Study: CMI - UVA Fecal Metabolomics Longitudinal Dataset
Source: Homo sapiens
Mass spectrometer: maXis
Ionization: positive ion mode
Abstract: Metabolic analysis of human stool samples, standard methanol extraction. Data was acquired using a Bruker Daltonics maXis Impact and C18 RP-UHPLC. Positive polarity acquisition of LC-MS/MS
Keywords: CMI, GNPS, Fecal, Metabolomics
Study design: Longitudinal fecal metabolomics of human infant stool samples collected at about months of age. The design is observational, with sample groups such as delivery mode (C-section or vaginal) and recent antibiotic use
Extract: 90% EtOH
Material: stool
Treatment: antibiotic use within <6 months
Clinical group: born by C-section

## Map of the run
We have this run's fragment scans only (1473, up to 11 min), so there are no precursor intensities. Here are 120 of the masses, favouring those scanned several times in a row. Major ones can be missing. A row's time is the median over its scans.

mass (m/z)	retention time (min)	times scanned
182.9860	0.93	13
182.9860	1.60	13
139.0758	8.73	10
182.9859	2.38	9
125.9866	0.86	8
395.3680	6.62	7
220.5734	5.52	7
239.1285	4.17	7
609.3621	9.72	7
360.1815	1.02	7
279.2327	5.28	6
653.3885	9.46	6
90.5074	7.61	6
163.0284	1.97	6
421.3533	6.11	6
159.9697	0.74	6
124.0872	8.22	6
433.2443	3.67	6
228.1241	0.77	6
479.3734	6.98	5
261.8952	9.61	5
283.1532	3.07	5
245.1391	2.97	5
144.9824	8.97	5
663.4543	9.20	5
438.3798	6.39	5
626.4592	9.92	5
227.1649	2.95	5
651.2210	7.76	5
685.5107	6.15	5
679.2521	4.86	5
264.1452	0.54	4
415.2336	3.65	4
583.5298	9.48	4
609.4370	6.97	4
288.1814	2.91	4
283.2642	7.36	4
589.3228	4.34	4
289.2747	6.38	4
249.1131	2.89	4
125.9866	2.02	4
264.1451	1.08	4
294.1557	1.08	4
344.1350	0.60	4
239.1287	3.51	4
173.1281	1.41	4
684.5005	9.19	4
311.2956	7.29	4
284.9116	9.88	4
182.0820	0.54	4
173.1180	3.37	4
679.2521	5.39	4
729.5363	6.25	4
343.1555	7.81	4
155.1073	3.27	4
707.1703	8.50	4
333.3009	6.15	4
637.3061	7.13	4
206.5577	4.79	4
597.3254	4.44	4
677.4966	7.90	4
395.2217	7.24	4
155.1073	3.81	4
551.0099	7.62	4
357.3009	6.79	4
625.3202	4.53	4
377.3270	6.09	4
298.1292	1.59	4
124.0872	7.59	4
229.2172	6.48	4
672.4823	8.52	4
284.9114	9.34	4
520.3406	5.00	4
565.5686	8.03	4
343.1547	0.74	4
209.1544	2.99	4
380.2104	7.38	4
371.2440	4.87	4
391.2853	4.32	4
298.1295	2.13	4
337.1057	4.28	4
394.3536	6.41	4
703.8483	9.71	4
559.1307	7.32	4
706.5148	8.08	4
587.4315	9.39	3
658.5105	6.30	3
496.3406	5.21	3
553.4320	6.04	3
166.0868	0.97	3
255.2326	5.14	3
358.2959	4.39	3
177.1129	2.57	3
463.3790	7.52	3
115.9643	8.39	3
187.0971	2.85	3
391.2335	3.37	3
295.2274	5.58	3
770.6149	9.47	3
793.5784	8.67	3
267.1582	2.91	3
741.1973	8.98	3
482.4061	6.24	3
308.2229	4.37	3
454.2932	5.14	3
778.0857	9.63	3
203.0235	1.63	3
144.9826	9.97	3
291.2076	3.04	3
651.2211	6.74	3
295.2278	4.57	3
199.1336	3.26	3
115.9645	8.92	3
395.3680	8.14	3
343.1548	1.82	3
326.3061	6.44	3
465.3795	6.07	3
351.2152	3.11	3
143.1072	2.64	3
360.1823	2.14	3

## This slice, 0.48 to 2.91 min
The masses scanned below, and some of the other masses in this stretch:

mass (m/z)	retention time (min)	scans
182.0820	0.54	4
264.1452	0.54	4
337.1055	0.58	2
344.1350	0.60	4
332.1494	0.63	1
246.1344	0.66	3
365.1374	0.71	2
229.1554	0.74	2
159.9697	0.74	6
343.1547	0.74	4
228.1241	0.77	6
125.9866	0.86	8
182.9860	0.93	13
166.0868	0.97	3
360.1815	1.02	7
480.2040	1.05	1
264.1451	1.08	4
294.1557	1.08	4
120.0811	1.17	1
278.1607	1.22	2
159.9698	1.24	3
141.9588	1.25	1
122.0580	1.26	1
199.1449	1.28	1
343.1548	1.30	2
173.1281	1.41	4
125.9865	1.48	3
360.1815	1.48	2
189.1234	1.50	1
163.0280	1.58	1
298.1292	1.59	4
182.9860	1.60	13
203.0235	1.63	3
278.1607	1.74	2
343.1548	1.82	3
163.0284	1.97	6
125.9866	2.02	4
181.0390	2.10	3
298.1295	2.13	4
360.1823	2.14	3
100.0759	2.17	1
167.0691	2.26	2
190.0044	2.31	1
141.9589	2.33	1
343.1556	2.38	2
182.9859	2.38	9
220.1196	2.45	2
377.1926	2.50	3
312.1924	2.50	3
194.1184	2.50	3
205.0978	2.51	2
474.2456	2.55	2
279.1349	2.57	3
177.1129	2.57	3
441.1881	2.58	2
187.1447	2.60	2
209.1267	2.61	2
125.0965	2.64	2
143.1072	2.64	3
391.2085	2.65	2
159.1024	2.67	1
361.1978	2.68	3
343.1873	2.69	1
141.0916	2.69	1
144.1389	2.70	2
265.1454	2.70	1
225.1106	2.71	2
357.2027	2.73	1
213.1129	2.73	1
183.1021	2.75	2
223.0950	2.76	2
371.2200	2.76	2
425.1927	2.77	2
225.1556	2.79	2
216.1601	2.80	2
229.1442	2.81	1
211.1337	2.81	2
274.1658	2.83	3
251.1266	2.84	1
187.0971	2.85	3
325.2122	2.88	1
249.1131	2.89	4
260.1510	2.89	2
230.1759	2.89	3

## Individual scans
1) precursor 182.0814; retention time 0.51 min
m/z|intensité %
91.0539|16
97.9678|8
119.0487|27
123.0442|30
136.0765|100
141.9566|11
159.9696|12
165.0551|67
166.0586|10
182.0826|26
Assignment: Fragments: 165.0551 C9H9O3+, 136.0765 C8H10NO+, 123.0442 C7H7O2+, 119.0487 C8H7O+. Ion formula C9H12NO3+; adduct and structure open. Estimated probability 1.00. Class: Carboxylic acids and derivatives.

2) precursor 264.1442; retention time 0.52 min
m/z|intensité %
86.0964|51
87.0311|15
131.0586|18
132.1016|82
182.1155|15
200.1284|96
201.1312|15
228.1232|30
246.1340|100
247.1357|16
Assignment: Fragments: 246.1340 C11H20NO5+, 228.1232 C11H18NO4+, 200.1284 C10H18NO3+, 132.1016 C6H14NO2+, 86.0964 C5H12N+. Ion C11H22NO6+, likely [M+H]+ of C11H21NO6; structure open. Estimated probability 0.93. Class: Carboxylic acids and derivatives.

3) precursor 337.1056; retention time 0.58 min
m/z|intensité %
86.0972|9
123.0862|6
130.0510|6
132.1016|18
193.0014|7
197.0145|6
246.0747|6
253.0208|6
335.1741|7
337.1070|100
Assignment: By mass alone: 86.0972 C5H12N+. Commonly read as 86.0972 (leucine or isoleucine immonium), though other structures fit.

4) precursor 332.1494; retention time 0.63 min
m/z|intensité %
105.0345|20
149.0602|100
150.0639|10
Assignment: [M+NH4]+ of C18H18O5: Diethylene glycol dibenzoate, O=C(OCCOCCOC(=O)c1ccccc1)c1ccccc1. Estimated probability 0.97. Class: Benzene and substituted derivatives.
Possible structures for C18H18O5 [M+NH4]+ (probability):
  0.97 Diethylene glycol dibenzoate, O=C(OCCOCCOC(=O)c1ccccc1)c1ccccc1
  0.03 other

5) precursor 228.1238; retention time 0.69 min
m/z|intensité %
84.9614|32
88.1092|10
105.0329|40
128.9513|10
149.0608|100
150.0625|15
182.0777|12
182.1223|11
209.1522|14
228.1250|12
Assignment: Assigned product ions: 149.0608 C9H9O2+, 105.0329 C7H5O+. Ion formula C11H18NO4+; adduct and structure open. Estimated probability 0.98.
Possible structures for C11H14O4 [M+NH4]+ (probability):
  0.10 2-(2-Hydroxyethoxy)ethyl benzoate, O=C(OCCOCCO)c1ccccc1
  0.90 other

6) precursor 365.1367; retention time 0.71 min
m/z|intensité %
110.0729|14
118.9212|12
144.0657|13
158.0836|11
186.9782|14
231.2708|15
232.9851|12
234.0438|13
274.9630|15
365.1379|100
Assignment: Ion formula C20H22NaO5+; adduct and structure open. This ion alone may not settle the call.

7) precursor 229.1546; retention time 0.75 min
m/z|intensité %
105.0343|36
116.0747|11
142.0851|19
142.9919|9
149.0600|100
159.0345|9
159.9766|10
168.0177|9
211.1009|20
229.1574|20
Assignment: Best ion formula, uncertain: C11H21N2O3+. The call may need more than this one scan. Much of the strong signal is not assigned to this ion.

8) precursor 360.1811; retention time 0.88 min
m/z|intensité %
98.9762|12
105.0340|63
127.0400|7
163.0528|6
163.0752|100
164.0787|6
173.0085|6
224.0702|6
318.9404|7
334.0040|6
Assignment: Ion formula C20H26NO5+; adduct and structure open. Estimated probability 0.98.

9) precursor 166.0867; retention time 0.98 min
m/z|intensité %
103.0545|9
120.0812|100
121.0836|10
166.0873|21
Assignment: Fragments: 120.0812 C8H10N+, 103.0545 C8H7+. [M+H]+, C9H11NO2, NC(Cc1ccccc1)C(=O)O, Phenylalanine [level 2]. (Carboxylic acids and derivatives)

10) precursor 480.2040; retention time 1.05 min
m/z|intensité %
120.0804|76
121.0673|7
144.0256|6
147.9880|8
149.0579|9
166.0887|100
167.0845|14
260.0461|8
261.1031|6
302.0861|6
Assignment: By mass alone: 120.0804 C8H10N+. Commonly read as 120.0804 (phenylalanine immonium), though other structures fit.

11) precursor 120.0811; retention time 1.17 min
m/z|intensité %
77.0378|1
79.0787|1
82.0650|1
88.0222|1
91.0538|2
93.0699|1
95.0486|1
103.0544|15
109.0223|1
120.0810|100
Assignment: Peaks explained: 103.0544 C8H7+, 93.0699 C7H9+, 91.0538 C7H7+. Ion formula C8H10N+; adduct and structure open. Estimated probability 1.00.

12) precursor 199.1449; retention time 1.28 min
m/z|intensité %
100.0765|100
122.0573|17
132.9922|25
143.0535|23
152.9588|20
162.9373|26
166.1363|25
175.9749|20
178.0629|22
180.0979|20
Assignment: Best ion formula, uncertain: C10H19N2O2+. A better scan would help confirm this. Much of the strong signal is not assigned to this ion.

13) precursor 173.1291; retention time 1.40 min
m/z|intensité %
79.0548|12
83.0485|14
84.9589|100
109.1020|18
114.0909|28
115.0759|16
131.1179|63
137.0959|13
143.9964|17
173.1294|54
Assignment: Losses from the precursor: C2H2O to 131.1179. Best ion formula, uncertain: C8H17N2O2+. Much of the strong signal is not assigned to this ion.

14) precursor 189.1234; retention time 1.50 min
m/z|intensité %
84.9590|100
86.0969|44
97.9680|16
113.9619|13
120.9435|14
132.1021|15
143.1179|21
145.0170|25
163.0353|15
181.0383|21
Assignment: Losses from the precursor: CH2O2 to 143.1179. Ion C8H17N2O3+, likely [M+H]+ of C8H16N2O3; structure open. Much of the strong signal is not assigned to this ion.

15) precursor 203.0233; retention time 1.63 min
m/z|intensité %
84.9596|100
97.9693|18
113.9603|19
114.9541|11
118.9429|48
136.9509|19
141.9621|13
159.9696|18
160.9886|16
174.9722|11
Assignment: No confident match or formula.

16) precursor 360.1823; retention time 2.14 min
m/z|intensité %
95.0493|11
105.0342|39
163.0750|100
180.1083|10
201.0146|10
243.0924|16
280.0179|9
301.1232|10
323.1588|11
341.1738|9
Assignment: Ion formula C20H26NO5+; adduct and structure open. Estimated probability 0.93.

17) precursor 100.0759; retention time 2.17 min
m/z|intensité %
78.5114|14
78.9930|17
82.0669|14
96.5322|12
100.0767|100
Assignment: Ion formula C5H10NO+; adduct and structure open. A better scan would help confirm this.

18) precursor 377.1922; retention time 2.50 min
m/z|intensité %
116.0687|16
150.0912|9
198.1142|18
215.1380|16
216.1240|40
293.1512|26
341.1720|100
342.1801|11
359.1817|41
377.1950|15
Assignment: Ion C16H29N2O8+, likely [M+H]+ of C16H28N2O8; structure open. Estimated probability 0.94. Class: Carboxylic acids and derivatives.
Possible structures for C16H28N2O8 [M+H]+ (probability):
  0.11 CC(C)C(NCC(=O)C(O)C(O)C(O)CO)C(=O)N1CCCC1C(=O)O (in silico)
  0.89 other

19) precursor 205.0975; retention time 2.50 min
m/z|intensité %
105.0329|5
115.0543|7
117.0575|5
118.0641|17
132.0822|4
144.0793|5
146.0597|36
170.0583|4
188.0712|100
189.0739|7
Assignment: Level 2: Tryptophan | C11H12N2O2 | [M+H]+ | C(=O)(O)C(N)Cc1c[nH]c2ccccc12 Could also be O=C(O)CNCc1c[nH]c2ccccc12. Belongs to Organoheterocyclic compounds / Indoles and derivatives.

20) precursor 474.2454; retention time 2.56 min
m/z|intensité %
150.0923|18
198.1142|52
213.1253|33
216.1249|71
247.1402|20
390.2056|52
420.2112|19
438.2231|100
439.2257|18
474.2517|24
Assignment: Losses from the precursor: 2 H2O to 438.2231. By mass alone: 150.0923 C9H12NO+.

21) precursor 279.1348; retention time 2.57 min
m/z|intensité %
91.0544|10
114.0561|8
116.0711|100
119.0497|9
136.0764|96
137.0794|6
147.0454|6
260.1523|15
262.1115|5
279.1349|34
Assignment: Level 2: tyrosyl-proline | C14H18N2O4 | [M+H]+ | NC(Cc1ccc(O)cc1)C(=O)N1CCCC1C(=O)O. (Organic acids and derivatives / Carboxylic acids and derivatives)

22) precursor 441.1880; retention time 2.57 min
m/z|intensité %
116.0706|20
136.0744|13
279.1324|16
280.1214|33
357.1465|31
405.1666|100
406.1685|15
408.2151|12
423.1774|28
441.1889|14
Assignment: Peaks explained: 405.1666 C20H25N2O7+, 357.1465 C19H21N2O5+. Ion C20H29N2O9+, likely [M+H]+ of C20H28N2O9; structure open. Estimated probability 0.91. Class: Carboxylic acids and derivatives.
Possible structures for C20H28N2O9 [M+H]+ (probability):
  0.07 O=C(CNC(Cc1ccc(O)cc1)C(=O)N1CCCC1C(=O)O)C(O)C(O)C(O)CO (in silico)
  0.06 O=C(O)C1CCCN1C(=O)C(Cc1ccc(O)cc1)NCC1(O)OC(CO)C(O)C1O (in silico)
  0.87 other

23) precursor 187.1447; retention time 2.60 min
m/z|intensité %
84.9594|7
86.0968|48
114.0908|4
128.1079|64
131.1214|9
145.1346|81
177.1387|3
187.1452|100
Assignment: Assigned ions: 145.1346 C7H17N2O+, 128.1079 C7H14NO+, 114.0908 C6H12NO+, 86.0968 C5H12N+. N-(5-acetamidopentyl)acetamide, C9H18N2O2, [M+H]+, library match (level 2). SMILES CC(=O)NCCCCCNC(C)=O. Belongs to Carboxylic acids and derivatives.

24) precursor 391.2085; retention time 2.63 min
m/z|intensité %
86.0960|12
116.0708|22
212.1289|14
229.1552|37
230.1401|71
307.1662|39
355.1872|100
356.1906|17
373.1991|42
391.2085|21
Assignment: Assigned ions: 355.1872 C17H27N2O6+, 230.1401 C11H20NO4+. Ion C17H31N2O8+, likely [M+H]+ of C17H30N2O8; structure open. Estimated probability 0.92. Class: Carboxylic acids and derivatives.
Possible structures for C17H30N2O8 [M+H]+ (probability):
  0.17 CC(C)CC(NCC(=O)C(O)C(O)C(O)CO)C(=O)N1CCCC1C(=O)O (in silico)
  0.03 CCC(C)C(NCC(=O)C(O)C(O)C(O)CO)C(=O)N1CCCC1C(=O)O (in silico)
  0.80 other

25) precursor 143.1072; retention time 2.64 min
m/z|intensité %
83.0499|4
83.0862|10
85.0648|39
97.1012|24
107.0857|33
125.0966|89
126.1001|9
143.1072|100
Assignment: Ion C8H15O2+, likely [M+H]+ of C8H14O2; structure open. Estimated probability 0.79.

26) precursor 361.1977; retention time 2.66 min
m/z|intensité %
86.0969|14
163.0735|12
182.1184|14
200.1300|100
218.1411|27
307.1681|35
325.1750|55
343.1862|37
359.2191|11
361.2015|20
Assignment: Losses from the precursor: H2O to 343.1862. Ion formula C16H29N2O7+; adduct and structure open. A better scan would help confirm this.

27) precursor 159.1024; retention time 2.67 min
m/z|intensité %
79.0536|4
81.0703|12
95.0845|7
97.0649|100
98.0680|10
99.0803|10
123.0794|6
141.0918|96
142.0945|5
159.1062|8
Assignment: Losses from the precursor: H2O to 141.0918, C2H4O2 to 99.0803. Ion C8H15O3+, likely [M+H]+ of C8H14O3; structure open. A better scan would help confirm this. Estimated probability 0.88.

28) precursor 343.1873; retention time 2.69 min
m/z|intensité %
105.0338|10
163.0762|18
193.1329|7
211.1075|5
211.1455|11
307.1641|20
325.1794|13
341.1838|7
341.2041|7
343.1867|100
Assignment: Losses from the precursor: C5H8O4 to 211.1455. Ion formula C16H27N2O6+; adduct and structure open. A better scan would help confirm this.

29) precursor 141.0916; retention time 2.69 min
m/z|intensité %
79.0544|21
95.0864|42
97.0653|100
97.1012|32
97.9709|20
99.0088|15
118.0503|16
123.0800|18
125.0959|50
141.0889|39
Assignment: Appears at about the same time as scan 27, and the two masses fit one molecule, C8H14O3, as [M+H]+ there and [M+H-H2O]+ here. So this ion is probably C8H13O2+.

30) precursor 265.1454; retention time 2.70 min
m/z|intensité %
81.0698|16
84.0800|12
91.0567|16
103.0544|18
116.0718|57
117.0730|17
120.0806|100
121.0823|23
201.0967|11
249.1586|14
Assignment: By mass alone: 120.0806 C8H10N+, 103.0544 C8H7+, 81.0698 C6H9+. Commonly read as 120.0806 (phenylalanine immonium), though other structures fit.

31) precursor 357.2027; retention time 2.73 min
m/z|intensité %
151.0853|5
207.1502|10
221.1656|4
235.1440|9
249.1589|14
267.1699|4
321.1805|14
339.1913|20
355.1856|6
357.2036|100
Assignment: Losses from the precursor: H2O to 339.1913, 2 H2O to 321.1805. Best ion formula, uncertain: C17H29N2O6+. A better scan would help confirm this. Estimated probability 0.84.

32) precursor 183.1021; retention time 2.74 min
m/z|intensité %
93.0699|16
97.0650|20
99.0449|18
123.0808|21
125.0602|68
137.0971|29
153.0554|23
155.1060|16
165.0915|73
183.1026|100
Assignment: Ion C10H15O3+, likely [M+H]+ of C10H14O3; structure open. Estimated probability 0.87.

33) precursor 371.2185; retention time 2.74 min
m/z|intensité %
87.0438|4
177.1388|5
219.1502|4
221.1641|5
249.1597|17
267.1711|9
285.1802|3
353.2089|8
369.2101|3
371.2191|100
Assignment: Ion C18H31N2O6+, likely [M+H]+ of C18H30N2O6; structure open. Estimated probability 0.76.

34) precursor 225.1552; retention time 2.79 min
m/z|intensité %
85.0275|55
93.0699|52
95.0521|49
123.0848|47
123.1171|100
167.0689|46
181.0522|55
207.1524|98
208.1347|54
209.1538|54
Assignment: Unknown.

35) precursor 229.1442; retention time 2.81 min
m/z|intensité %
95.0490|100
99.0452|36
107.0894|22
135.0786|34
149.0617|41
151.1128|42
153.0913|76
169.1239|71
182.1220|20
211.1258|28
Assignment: Losses from the precursor: C2H4O2 to 169.1239. Assigned ions: 153.0913 C9H13O2+, 151.1128 C10H15O+, 99.0452 C5H7O2+, 95.0490 C6H7O+. Ion formula C12H21O4+; adduct and structure open. Much of the strong signal is not assigned to this ion.

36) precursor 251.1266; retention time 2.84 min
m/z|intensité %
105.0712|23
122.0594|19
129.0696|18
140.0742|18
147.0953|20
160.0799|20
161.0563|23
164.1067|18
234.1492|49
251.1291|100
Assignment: By mass alone: 129.0696 C10H9+.

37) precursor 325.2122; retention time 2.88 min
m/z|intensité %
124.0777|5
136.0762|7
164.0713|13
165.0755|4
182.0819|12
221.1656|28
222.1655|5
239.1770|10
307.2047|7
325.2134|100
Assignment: By mass alone: 136.0762 C8H10NO+. Commonly read as 136.0762 (tyrosine immonium), though other structures fit. Tentative formulas, best first: C17H29N2O4+, score 0.88. If right, neutral C17H28N2O4, [M+H]+.

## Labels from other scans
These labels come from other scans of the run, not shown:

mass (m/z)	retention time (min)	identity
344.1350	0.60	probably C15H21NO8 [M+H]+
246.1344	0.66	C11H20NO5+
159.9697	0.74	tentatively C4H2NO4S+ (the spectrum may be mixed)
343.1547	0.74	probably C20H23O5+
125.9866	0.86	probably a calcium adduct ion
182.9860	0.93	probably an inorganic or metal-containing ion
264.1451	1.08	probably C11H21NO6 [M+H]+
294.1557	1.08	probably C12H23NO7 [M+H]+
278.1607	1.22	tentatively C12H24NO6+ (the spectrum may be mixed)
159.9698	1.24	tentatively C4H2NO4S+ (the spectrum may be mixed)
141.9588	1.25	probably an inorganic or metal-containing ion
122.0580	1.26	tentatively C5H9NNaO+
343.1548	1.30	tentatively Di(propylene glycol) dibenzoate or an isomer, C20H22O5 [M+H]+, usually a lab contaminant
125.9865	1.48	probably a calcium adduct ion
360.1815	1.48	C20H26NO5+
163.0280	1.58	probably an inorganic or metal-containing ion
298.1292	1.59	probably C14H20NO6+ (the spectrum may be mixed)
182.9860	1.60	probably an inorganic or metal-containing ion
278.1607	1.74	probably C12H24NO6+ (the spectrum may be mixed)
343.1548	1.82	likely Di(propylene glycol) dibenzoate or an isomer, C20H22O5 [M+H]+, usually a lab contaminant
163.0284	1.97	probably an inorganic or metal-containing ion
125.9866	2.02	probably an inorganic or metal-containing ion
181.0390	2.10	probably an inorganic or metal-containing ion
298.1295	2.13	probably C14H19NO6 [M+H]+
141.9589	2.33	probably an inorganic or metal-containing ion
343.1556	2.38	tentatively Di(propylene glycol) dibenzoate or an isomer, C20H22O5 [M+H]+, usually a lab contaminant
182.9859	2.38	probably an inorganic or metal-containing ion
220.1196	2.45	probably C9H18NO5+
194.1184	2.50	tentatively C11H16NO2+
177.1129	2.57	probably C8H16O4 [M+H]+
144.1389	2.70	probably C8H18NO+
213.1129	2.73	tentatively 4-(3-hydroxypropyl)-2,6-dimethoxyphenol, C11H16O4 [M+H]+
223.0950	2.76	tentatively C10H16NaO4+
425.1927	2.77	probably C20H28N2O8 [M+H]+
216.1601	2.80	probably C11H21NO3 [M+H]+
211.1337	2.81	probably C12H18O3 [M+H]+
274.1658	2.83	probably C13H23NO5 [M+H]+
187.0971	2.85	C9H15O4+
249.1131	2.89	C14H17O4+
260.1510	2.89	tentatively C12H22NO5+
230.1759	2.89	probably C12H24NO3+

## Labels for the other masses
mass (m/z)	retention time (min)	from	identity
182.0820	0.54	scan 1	C9H12NO3+
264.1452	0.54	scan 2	probably C11H21NO6 [M+H]+
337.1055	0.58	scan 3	not assigned
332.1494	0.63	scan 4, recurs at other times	Diethylene glycol dibenzoate, C18H18O5 [M+NH4]+, usually a lab contaminant (perhaps background, or a peak's tail)
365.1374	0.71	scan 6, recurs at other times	probably C20H22NaO5+ (perhaps background, or a peak's tail)
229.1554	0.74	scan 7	tentatively C11H21N2O3+ (the spectrum may be mixed)
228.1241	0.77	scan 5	C11H18NO4+
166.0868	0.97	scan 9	putatively Phenylalanine, C9H11NO2 [M+H]+
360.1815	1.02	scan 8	C20H26NO5+
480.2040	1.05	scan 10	not assigned
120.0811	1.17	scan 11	C8H10N+
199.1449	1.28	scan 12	tentatively C10H19N2O2+ (the spectrum may be mixed)
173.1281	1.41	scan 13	tentatively C8H17N2O2+ (the spectrum may be mixed)
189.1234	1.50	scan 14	probably C8H16N2O3 [M+H]+ (the spectrum may be mixed)
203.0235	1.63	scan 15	not assigned
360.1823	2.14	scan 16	C20H26NO5+
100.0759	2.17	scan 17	probably C5H10NO+
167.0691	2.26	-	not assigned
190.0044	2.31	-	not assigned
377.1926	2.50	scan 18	probably C16H28N2O8 [M+H]+
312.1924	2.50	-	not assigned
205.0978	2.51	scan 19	putatively Tryptophan or an isomer, C11H12N2O2 [M+H]+
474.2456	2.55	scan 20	not assigned
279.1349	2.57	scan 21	putatively tyrosyl-proline, C14H18N2O4 [M+H]+
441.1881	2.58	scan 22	probably C20H28N2O9 [M+H]+
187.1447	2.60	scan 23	putatively N-(5-acetamidopentyl)acetamide, C9H18N2O2 [M+H]+
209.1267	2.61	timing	probably [M+Na]+ of the molecule that gives 187.1447 (putatively N-(5-acetamidopentyl)acetamide)
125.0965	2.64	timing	probably [M+H-H2O]+ of the molecule that gives 143.1072 (C8H14O2)
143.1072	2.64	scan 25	probably C8H14O2 [M+H]+
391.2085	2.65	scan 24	probably C17H30N2O8 [M+H]+
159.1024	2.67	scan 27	probably C8H14O3 [M+H]+
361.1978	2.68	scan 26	probably C16H29N2O7+
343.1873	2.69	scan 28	probably C16H27N2O6+
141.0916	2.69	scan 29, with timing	probably [M+H-H2O]+ of the molecule that gives 159.1024 (C8H14O3)
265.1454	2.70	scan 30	not assigned
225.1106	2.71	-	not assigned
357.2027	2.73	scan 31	tentatively C17H29N2O6+
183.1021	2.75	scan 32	probably C10H14O3 [M+H]+
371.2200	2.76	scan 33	probably C18H30N2O6 [M+H]+
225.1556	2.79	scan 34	not assigned
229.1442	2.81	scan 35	probably C12H21O4+ (the spectrum may be mixed)
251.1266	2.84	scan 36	not assigned
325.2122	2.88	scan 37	not assigned

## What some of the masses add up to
- At 2.60 min, 2 masses probably come from one molecule, putatively N-(5-acetamidopentyl)acetamide (C9H18N2O2): 187.1447 [M+H]+ and 209.1267 [M+Na]+.
- At 2.64 min, 2 masses probably come from one molecule, C8H14O2: 143.1072 [M+H]+ and 125.0965 [M+H-H2O]+.
- At 2.67 min, 2 masses probably come from one molecule, C8H14O3: 159.1024 [M+H]+ and 141.0916 [M+H-H2O]+.